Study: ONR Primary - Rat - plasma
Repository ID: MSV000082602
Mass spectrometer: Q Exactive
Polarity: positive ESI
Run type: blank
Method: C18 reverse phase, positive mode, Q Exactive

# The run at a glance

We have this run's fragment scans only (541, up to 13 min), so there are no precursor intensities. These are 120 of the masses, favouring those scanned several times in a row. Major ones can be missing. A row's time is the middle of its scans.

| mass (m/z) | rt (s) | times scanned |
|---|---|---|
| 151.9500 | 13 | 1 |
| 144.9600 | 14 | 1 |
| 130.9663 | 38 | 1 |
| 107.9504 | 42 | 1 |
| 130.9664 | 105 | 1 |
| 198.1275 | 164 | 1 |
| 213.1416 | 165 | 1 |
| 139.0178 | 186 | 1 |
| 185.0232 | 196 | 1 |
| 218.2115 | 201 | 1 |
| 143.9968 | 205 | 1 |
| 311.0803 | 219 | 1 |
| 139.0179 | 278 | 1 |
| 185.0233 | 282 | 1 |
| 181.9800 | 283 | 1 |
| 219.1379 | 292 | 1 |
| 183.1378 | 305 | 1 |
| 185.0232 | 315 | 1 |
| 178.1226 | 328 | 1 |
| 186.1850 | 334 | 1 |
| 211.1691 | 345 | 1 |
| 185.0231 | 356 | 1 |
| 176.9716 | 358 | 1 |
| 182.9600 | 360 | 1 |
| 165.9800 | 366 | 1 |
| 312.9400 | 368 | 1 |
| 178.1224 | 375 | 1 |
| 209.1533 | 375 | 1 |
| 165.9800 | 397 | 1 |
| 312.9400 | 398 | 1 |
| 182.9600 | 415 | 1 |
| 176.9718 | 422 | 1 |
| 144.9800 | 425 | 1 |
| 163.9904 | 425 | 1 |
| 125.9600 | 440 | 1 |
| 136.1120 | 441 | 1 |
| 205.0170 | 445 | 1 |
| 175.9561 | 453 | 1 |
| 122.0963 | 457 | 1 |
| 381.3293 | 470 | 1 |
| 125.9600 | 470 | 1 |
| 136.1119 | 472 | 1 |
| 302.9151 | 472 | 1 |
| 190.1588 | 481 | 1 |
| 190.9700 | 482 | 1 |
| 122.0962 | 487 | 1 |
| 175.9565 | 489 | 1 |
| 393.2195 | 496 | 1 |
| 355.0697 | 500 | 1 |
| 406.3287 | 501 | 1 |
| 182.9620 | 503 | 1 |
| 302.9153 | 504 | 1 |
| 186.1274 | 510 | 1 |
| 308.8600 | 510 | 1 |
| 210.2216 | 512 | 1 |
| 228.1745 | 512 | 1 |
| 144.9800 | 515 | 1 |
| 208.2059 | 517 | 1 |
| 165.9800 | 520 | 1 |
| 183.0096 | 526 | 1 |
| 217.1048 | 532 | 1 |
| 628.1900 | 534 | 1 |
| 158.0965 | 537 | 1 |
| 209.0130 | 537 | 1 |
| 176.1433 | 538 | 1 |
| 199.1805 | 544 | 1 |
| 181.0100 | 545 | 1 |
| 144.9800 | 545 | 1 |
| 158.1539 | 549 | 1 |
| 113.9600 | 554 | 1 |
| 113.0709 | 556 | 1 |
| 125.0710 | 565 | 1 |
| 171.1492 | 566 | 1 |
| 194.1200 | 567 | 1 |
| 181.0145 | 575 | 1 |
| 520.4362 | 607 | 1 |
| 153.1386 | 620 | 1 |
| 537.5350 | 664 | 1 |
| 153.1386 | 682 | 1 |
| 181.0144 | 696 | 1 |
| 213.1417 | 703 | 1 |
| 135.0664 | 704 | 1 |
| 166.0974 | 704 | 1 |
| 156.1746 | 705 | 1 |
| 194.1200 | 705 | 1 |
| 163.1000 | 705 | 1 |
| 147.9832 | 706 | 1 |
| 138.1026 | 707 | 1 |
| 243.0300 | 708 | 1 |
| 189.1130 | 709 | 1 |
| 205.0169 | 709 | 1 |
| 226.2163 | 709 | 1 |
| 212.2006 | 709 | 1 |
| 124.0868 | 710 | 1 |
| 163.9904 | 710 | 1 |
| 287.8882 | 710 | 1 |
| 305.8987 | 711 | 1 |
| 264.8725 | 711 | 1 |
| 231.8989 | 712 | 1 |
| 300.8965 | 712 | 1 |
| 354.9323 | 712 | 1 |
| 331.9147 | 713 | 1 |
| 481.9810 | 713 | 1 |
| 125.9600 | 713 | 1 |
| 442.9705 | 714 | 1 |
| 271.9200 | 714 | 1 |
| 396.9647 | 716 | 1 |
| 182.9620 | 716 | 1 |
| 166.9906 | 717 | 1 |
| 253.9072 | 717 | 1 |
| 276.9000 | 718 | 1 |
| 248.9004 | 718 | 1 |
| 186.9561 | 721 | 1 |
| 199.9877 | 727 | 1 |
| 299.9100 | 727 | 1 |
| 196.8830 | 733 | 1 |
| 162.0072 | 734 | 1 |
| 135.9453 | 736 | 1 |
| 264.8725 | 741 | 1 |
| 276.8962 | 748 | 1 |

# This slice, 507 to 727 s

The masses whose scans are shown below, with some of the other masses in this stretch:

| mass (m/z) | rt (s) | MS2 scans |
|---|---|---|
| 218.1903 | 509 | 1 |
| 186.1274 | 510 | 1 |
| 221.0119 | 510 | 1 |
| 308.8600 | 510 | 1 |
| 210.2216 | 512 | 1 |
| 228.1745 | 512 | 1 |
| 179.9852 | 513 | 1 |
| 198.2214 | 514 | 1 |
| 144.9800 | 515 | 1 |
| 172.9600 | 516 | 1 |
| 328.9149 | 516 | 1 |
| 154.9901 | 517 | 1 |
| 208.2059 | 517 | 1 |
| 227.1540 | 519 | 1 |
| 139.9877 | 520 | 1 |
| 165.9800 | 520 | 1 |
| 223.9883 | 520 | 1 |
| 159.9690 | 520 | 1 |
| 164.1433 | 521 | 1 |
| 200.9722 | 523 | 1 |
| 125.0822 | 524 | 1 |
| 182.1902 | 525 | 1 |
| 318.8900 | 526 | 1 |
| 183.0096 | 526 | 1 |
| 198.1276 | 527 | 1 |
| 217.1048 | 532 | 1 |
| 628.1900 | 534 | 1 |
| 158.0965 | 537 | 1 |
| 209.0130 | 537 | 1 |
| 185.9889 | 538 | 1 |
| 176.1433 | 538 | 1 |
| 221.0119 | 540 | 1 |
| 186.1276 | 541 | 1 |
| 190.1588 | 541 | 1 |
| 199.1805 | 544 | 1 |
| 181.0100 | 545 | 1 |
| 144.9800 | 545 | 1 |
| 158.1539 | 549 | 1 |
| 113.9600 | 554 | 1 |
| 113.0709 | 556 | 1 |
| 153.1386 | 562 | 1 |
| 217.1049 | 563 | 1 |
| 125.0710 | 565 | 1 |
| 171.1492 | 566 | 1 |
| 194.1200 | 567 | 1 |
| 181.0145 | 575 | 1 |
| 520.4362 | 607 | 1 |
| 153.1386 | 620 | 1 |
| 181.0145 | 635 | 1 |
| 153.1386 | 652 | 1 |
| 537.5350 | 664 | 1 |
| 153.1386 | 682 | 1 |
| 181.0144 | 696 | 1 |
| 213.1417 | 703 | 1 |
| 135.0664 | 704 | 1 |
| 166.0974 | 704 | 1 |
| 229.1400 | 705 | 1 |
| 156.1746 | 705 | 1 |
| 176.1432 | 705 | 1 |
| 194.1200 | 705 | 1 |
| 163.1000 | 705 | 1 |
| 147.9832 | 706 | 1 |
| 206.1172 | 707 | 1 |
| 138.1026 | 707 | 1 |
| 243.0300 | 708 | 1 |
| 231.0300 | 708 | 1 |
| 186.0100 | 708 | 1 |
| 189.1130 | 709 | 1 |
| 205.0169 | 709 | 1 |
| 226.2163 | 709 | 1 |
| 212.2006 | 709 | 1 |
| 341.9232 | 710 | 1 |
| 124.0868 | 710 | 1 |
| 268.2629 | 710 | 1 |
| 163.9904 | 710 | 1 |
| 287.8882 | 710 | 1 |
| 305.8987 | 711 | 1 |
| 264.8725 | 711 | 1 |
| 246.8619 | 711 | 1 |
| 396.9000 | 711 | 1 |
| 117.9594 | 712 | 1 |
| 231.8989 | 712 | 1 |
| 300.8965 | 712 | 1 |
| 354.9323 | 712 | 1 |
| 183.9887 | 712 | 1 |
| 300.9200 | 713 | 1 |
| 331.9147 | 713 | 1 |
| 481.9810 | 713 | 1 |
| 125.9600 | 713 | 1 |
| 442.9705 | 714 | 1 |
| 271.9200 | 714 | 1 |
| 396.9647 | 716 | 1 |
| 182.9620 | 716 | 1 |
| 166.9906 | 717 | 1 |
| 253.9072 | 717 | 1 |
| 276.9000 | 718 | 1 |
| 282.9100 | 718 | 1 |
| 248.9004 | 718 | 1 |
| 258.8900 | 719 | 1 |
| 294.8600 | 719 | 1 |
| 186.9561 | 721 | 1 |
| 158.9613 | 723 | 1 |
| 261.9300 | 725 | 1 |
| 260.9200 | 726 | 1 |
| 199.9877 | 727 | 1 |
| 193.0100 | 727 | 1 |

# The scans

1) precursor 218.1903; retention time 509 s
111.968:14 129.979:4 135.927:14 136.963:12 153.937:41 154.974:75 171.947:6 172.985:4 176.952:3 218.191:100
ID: Likely inorganic or metal-containing ion.

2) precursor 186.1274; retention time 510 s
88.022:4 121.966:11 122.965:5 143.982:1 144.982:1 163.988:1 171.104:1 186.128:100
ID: Likely inorganic or metal-containing ion.

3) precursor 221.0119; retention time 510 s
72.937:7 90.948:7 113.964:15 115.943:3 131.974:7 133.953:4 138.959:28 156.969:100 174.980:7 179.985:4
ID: Likely inorganic or metal-containing ion.

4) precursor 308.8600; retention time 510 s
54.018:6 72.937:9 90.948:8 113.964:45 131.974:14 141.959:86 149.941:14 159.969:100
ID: Likely inorganic or metal-containing ion.

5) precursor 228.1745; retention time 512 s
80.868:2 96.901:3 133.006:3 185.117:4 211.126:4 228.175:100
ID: Tentative composition C16H22N+. This scan alone may not settle the call.

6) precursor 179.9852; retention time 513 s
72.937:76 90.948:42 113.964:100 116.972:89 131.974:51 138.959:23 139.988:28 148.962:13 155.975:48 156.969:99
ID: Probably not a sample metabolite as such: iron adduct ion, FeC5H6N3O+.

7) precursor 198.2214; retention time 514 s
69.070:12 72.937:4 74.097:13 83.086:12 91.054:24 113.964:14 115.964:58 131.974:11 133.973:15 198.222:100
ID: Tentative composition C13H28N+.

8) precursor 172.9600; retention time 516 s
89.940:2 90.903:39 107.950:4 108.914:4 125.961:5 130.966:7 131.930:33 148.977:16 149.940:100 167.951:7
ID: Likely inorganic or metal-containing ion.

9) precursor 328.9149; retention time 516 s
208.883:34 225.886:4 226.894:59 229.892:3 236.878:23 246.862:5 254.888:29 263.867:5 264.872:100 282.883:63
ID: Likely inorganic or metal-containing ion.

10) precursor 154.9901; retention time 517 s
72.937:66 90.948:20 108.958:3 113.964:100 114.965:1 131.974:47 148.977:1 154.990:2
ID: Likely inorganic or metal-containing ion.

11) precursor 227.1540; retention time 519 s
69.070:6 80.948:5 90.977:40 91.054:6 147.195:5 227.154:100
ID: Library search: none. Formula: undetermined.

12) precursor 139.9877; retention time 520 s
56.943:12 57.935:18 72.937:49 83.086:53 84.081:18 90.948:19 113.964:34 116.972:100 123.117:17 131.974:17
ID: Likely inorganic or metal-containing ion. This scan alone may not settle the call.

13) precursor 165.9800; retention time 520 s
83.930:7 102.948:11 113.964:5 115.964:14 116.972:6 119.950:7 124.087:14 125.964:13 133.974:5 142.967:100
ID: Likely inorganic or metal-containing ion.

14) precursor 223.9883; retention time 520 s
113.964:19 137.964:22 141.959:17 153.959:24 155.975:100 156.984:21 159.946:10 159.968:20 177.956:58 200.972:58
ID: Likely inorganic or metal-containing ion.

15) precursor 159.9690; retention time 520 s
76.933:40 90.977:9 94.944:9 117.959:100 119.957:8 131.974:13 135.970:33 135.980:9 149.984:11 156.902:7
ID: Likely inorganic or metal-containing ion.

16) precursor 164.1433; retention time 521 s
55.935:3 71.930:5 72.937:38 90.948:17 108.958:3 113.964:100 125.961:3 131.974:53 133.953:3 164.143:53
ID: Likely inorganic or metal-containing ion.

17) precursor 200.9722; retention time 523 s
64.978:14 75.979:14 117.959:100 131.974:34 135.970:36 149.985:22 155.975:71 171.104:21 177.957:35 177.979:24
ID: Likely inorganic or metal-containing ion.

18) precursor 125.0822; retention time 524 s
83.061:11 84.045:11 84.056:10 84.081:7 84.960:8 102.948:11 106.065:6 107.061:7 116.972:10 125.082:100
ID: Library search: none. Formula: undetermined.

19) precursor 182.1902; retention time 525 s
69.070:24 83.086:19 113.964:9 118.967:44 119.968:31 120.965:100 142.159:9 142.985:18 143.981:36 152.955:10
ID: The ion is C12H24N+. Some main peaks are unassigned, so the spectrum may be mixed.

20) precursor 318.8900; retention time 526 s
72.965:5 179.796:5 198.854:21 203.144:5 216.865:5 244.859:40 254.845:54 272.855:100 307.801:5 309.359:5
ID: Likely inorganic or metal-containing ion.

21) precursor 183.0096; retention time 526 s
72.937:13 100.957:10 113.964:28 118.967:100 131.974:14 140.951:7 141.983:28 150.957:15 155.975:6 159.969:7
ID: Likely inorganic or metal-containing ion.

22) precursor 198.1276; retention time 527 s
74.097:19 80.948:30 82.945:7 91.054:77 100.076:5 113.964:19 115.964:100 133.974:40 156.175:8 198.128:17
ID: The ion is C14H16N+.

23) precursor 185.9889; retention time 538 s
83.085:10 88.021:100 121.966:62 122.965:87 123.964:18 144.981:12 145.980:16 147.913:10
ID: Likely inorganic or metal-containing ion.

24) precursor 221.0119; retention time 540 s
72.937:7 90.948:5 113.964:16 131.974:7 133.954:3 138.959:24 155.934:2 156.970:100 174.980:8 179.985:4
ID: Likely inorganic or metal-containing ion.

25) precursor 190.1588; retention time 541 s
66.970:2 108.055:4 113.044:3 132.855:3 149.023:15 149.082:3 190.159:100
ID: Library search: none. Formula: undetermined.

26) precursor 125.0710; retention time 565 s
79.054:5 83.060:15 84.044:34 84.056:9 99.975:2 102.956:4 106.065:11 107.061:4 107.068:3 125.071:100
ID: The ion is C6H9N2O+.
Peak formulas, by exact mass:
83.060: C4H7N2+
84.044: C4H6NO+
107.061: C6H7N2+
125.071: C6H9N2O+ precursor

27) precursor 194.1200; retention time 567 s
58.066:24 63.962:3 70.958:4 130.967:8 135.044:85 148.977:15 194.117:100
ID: Ion C11H16NO2+, likely [M+H]+ of C11H15NO2; structure open.
Possible structures for C11H15NO2 [M+H]+ (probability):
Butyl 4-aminobenzoate, CCCCOC(=O)c1ccc(N)cc1: 0.35
pentyl pyridine-4-carboxylate, CCCCCOC(=O)c1ccncc1: 0.04
not listed: 0.61
Peak formulas, by exact mass:
58.066: C3H8N+
135.044: C8H7O2+
194.117: C11H16NO2+ precursor

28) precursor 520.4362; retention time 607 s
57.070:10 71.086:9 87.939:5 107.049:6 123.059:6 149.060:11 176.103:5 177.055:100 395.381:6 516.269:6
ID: Ion C32H58NO4+, likely [M+NH4]+ of C32H54O4; structure open.
Peak formulas, by exact mass:
57.070: C4H9+
71.086: C5H11+
107.049: C7H7O+
149.060: C9H9O2+
177.055: C10H9O3+

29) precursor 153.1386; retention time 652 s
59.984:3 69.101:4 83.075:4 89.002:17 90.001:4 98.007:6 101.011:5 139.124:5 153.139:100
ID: Tentative composition C9H17N2+.

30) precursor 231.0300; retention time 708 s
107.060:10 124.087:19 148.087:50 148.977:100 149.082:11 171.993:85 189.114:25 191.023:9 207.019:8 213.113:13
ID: Probably not a sample metabolite as such: iron adduct ion, FeC6H13N3O3+.

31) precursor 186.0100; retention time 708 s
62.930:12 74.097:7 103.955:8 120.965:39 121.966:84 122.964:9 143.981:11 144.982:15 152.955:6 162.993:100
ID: Likely inorganic or metal-containing ion.

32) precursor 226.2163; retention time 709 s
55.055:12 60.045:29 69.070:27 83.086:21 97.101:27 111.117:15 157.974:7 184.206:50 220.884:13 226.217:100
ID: Tentative composition C14H28NO+.
Peak formulas, by exact mass:
55.055: C4H7+
60.045: C2H6NO+
69.070: C5H9+
83.086: C6H11+
97.101: C7H13+
111.117: C8H15+
184.206: C12H26N+
226.217: C14H28NO+ precursor

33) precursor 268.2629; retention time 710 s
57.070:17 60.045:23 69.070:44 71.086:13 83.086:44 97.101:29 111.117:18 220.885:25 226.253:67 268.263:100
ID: Ion C17H34NO+, likely [M+H]+ of C17H33NO; structure open.
Possible structures for C17H33NO [M+H]+ (probability):
N-[(E)-pentadec-2-enyl]acetamide, CCCCCCCCCCCCC=CCNC(C)=O: 0.26
not listed: 0.74
Peak formulas, by exact mass:
57.070: C4H9+
60.045: C2H6NO+
69.070: C5H9+
71.086: C5H11+
83.086: C6H11+
97.101: C7H13+
111.117: C8H15+
226.253: C15H32N+
268.263: C17H34NO+ precursor

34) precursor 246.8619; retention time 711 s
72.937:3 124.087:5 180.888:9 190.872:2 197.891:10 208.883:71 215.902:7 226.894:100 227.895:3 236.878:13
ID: Likely inorganic or metal-containing ion.

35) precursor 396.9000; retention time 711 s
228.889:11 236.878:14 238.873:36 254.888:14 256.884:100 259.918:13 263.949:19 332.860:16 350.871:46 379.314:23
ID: Likely inorganic or metal-containing ion.

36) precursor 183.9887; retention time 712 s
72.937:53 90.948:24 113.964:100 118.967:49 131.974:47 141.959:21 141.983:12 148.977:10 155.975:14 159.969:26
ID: Likely inorganic or metal-containing ion.

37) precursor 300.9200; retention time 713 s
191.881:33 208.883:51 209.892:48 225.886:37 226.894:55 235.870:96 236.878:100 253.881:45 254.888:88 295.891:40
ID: Likely inorganic or metal-containing ion.

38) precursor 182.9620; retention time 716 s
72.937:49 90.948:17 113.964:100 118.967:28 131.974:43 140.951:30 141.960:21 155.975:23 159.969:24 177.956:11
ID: Likely inorganic or metal-containing ion.

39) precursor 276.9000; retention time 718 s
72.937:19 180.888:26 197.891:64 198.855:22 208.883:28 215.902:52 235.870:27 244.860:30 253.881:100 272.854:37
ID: Likely inorganic or metal-containing ion.

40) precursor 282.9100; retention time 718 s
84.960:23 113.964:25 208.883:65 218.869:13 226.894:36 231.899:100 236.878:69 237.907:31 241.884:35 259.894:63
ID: Likely inorganic or metal-containing ion.

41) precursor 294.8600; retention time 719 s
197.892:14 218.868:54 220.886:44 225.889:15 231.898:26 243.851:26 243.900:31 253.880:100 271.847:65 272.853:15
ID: Likely inorganic or metal-containing ion.

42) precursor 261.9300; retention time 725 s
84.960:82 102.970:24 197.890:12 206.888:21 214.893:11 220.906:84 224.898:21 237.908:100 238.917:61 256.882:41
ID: Likely inorganic or metal-containing ion.

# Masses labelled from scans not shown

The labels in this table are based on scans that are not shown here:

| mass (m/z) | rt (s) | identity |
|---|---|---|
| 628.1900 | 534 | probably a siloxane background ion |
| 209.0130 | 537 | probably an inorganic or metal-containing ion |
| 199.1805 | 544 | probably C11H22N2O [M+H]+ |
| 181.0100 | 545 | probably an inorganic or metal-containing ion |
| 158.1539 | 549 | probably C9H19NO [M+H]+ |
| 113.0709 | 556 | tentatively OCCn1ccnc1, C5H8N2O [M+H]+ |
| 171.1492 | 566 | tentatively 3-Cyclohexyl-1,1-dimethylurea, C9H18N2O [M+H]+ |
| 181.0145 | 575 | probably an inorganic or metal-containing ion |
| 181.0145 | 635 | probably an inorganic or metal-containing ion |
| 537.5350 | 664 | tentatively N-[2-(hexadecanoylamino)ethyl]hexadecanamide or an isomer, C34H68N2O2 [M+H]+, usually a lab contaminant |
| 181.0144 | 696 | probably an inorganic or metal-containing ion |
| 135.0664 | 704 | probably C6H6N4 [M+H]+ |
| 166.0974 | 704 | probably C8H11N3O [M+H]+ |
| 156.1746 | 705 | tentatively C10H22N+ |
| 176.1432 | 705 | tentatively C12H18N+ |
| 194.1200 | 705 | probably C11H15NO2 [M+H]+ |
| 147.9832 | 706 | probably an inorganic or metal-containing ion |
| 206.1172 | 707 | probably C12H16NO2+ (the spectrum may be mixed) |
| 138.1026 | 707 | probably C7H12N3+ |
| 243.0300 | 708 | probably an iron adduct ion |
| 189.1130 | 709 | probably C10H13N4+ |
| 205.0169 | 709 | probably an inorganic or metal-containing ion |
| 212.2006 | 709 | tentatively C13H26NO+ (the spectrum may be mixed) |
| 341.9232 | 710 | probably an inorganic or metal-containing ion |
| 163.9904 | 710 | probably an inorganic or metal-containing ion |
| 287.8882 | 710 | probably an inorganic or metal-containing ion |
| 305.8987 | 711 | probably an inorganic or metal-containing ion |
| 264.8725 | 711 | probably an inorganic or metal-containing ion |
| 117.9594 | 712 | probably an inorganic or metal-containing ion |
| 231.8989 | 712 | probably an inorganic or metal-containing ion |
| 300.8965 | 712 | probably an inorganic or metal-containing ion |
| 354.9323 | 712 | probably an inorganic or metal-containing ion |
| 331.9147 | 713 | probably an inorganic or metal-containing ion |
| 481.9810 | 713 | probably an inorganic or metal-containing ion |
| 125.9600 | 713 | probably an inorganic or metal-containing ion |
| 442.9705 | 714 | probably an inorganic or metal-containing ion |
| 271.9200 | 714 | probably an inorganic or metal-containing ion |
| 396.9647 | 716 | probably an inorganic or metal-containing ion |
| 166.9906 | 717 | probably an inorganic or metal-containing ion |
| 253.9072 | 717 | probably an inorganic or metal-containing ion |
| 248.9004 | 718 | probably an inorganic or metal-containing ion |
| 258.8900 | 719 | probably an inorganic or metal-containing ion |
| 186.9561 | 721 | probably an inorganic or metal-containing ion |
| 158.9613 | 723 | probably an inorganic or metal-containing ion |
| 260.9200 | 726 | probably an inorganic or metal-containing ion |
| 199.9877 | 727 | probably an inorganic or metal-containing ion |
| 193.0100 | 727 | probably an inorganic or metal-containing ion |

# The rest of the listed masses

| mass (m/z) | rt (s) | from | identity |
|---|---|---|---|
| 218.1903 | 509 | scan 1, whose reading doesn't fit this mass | unlabelled |
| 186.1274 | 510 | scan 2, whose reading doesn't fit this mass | unlabelled |
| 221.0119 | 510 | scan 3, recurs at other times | probably an inorganic or metal-containing ion (perhaps background, or a peak's tail) |
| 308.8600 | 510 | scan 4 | probably an inorganic or metal-containing ion |
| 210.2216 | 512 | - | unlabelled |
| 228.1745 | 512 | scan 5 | tentatively C16H22N+ |
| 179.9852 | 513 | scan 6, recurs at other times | probably an iron adduct ion (perhaps background, or a peak's tail) |
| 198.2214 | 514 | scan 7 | tentatively C13H28N+ |
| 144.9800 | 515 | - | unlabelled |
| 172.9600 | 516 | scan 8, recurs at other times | probably an inorganic or metal-containing ion (perhaps background, or a peak's tail) |
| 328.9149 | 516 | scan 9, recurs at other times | probably an inorganic or metal-containing ion (perhaps background, or a peak's tail) |
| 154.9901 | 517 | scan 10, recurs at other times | probably an inorganic or metal-containing ion (perhaps background, or a peak's tail) |
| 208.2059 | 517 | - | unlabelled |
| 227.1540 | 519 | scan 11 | unlabelled |
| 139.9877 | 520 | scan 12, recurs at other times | probably an inorganic or metal-containing ion (perhaps background, or a peak's tail) |
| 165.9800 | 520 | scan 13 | probably an inorganic or metal-containing ion |
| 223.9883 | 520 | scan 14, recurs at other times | probably an inorganic or metal-containing ion (perhaps background, or a peak's tail) |
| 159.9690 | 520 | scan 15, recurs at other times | probably an inorganic or metal-containing ion (perhaps background, or a peak's tail) |
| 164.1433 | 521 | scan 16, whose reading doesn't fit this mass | unlabelled |
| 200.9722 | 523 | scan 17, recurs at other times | probably an inorganic or metal-containing ion (perhaps background, or a peak's tail) |
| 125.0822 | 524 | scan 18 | unlabelled |
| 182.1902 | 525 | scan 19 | probably C12H24N+ (the spectrum may be mixed) |
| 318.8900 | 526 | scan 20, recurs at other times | probably an inorganic or metal-containing ion (perhaps background, or a peak's tail) |
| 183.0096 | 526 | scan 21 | probably an inorganic or metal-containing ion |
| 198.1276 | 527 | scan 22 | probably C14H16N+ |
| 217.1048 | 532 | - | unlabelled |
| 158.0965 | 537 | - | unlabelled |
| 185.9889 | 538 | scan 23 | probably an inorganic or metal-containing ion |
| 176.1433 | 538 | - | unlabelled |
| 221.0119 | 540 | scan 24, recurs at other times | probably an inorganic or metal-containing ion (perhaps background, or a peak's tail) |
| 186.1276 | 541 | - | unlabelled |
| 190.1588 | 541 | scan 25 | unlabelled |
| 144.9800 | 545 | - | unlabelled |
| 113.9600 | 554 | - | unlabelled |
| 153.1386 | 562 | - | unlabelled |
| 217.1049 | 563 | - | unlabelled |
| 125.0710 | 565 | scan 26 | C6H9N2O+ |
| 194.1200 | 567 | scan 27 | probably C11H15NO2 [M+H]+ |
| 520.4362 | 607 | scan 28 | probably C32H54O4 [M+NH4]+ |
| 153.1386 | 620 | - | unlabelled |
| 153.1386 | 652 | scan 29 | tentatively C9H17N2+ |
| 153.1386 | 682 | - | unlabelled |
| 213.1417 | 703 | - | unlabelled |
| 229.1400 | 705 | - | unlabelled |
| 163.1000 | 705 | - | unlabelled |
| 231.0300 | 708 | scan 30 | probably an iron adduct ion |
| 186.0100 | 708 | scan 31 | probably an inorganic or metal-containing ion |
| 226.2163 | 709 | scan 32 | tentatively C14H28NO+ |
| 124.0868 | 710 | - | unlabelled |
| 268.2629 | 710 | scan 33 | probably C17H33NO [M+H]+ |
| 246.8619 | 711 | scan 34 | probably an inorganic or metal-containing ion |
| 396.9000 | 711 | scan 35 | probably an inorganic or metal-containing ion |
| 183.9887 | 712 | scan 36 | probably an inorganic or metal-containing ion |
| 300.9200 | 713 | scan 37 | probably an inorganic or metal-containing ion |
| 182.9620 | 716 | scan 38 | probably an inorganic or metal-containing ion |
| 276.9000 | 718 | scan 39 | probably an inorganic or metal-containing ion |
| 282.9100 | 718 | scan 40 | probably an inorganic or metal-containing ion |
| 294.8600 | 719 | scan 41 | probably an inorganic or metal-containing ion |
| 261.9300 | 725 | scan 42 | probably an inorganic or metal-containing ion |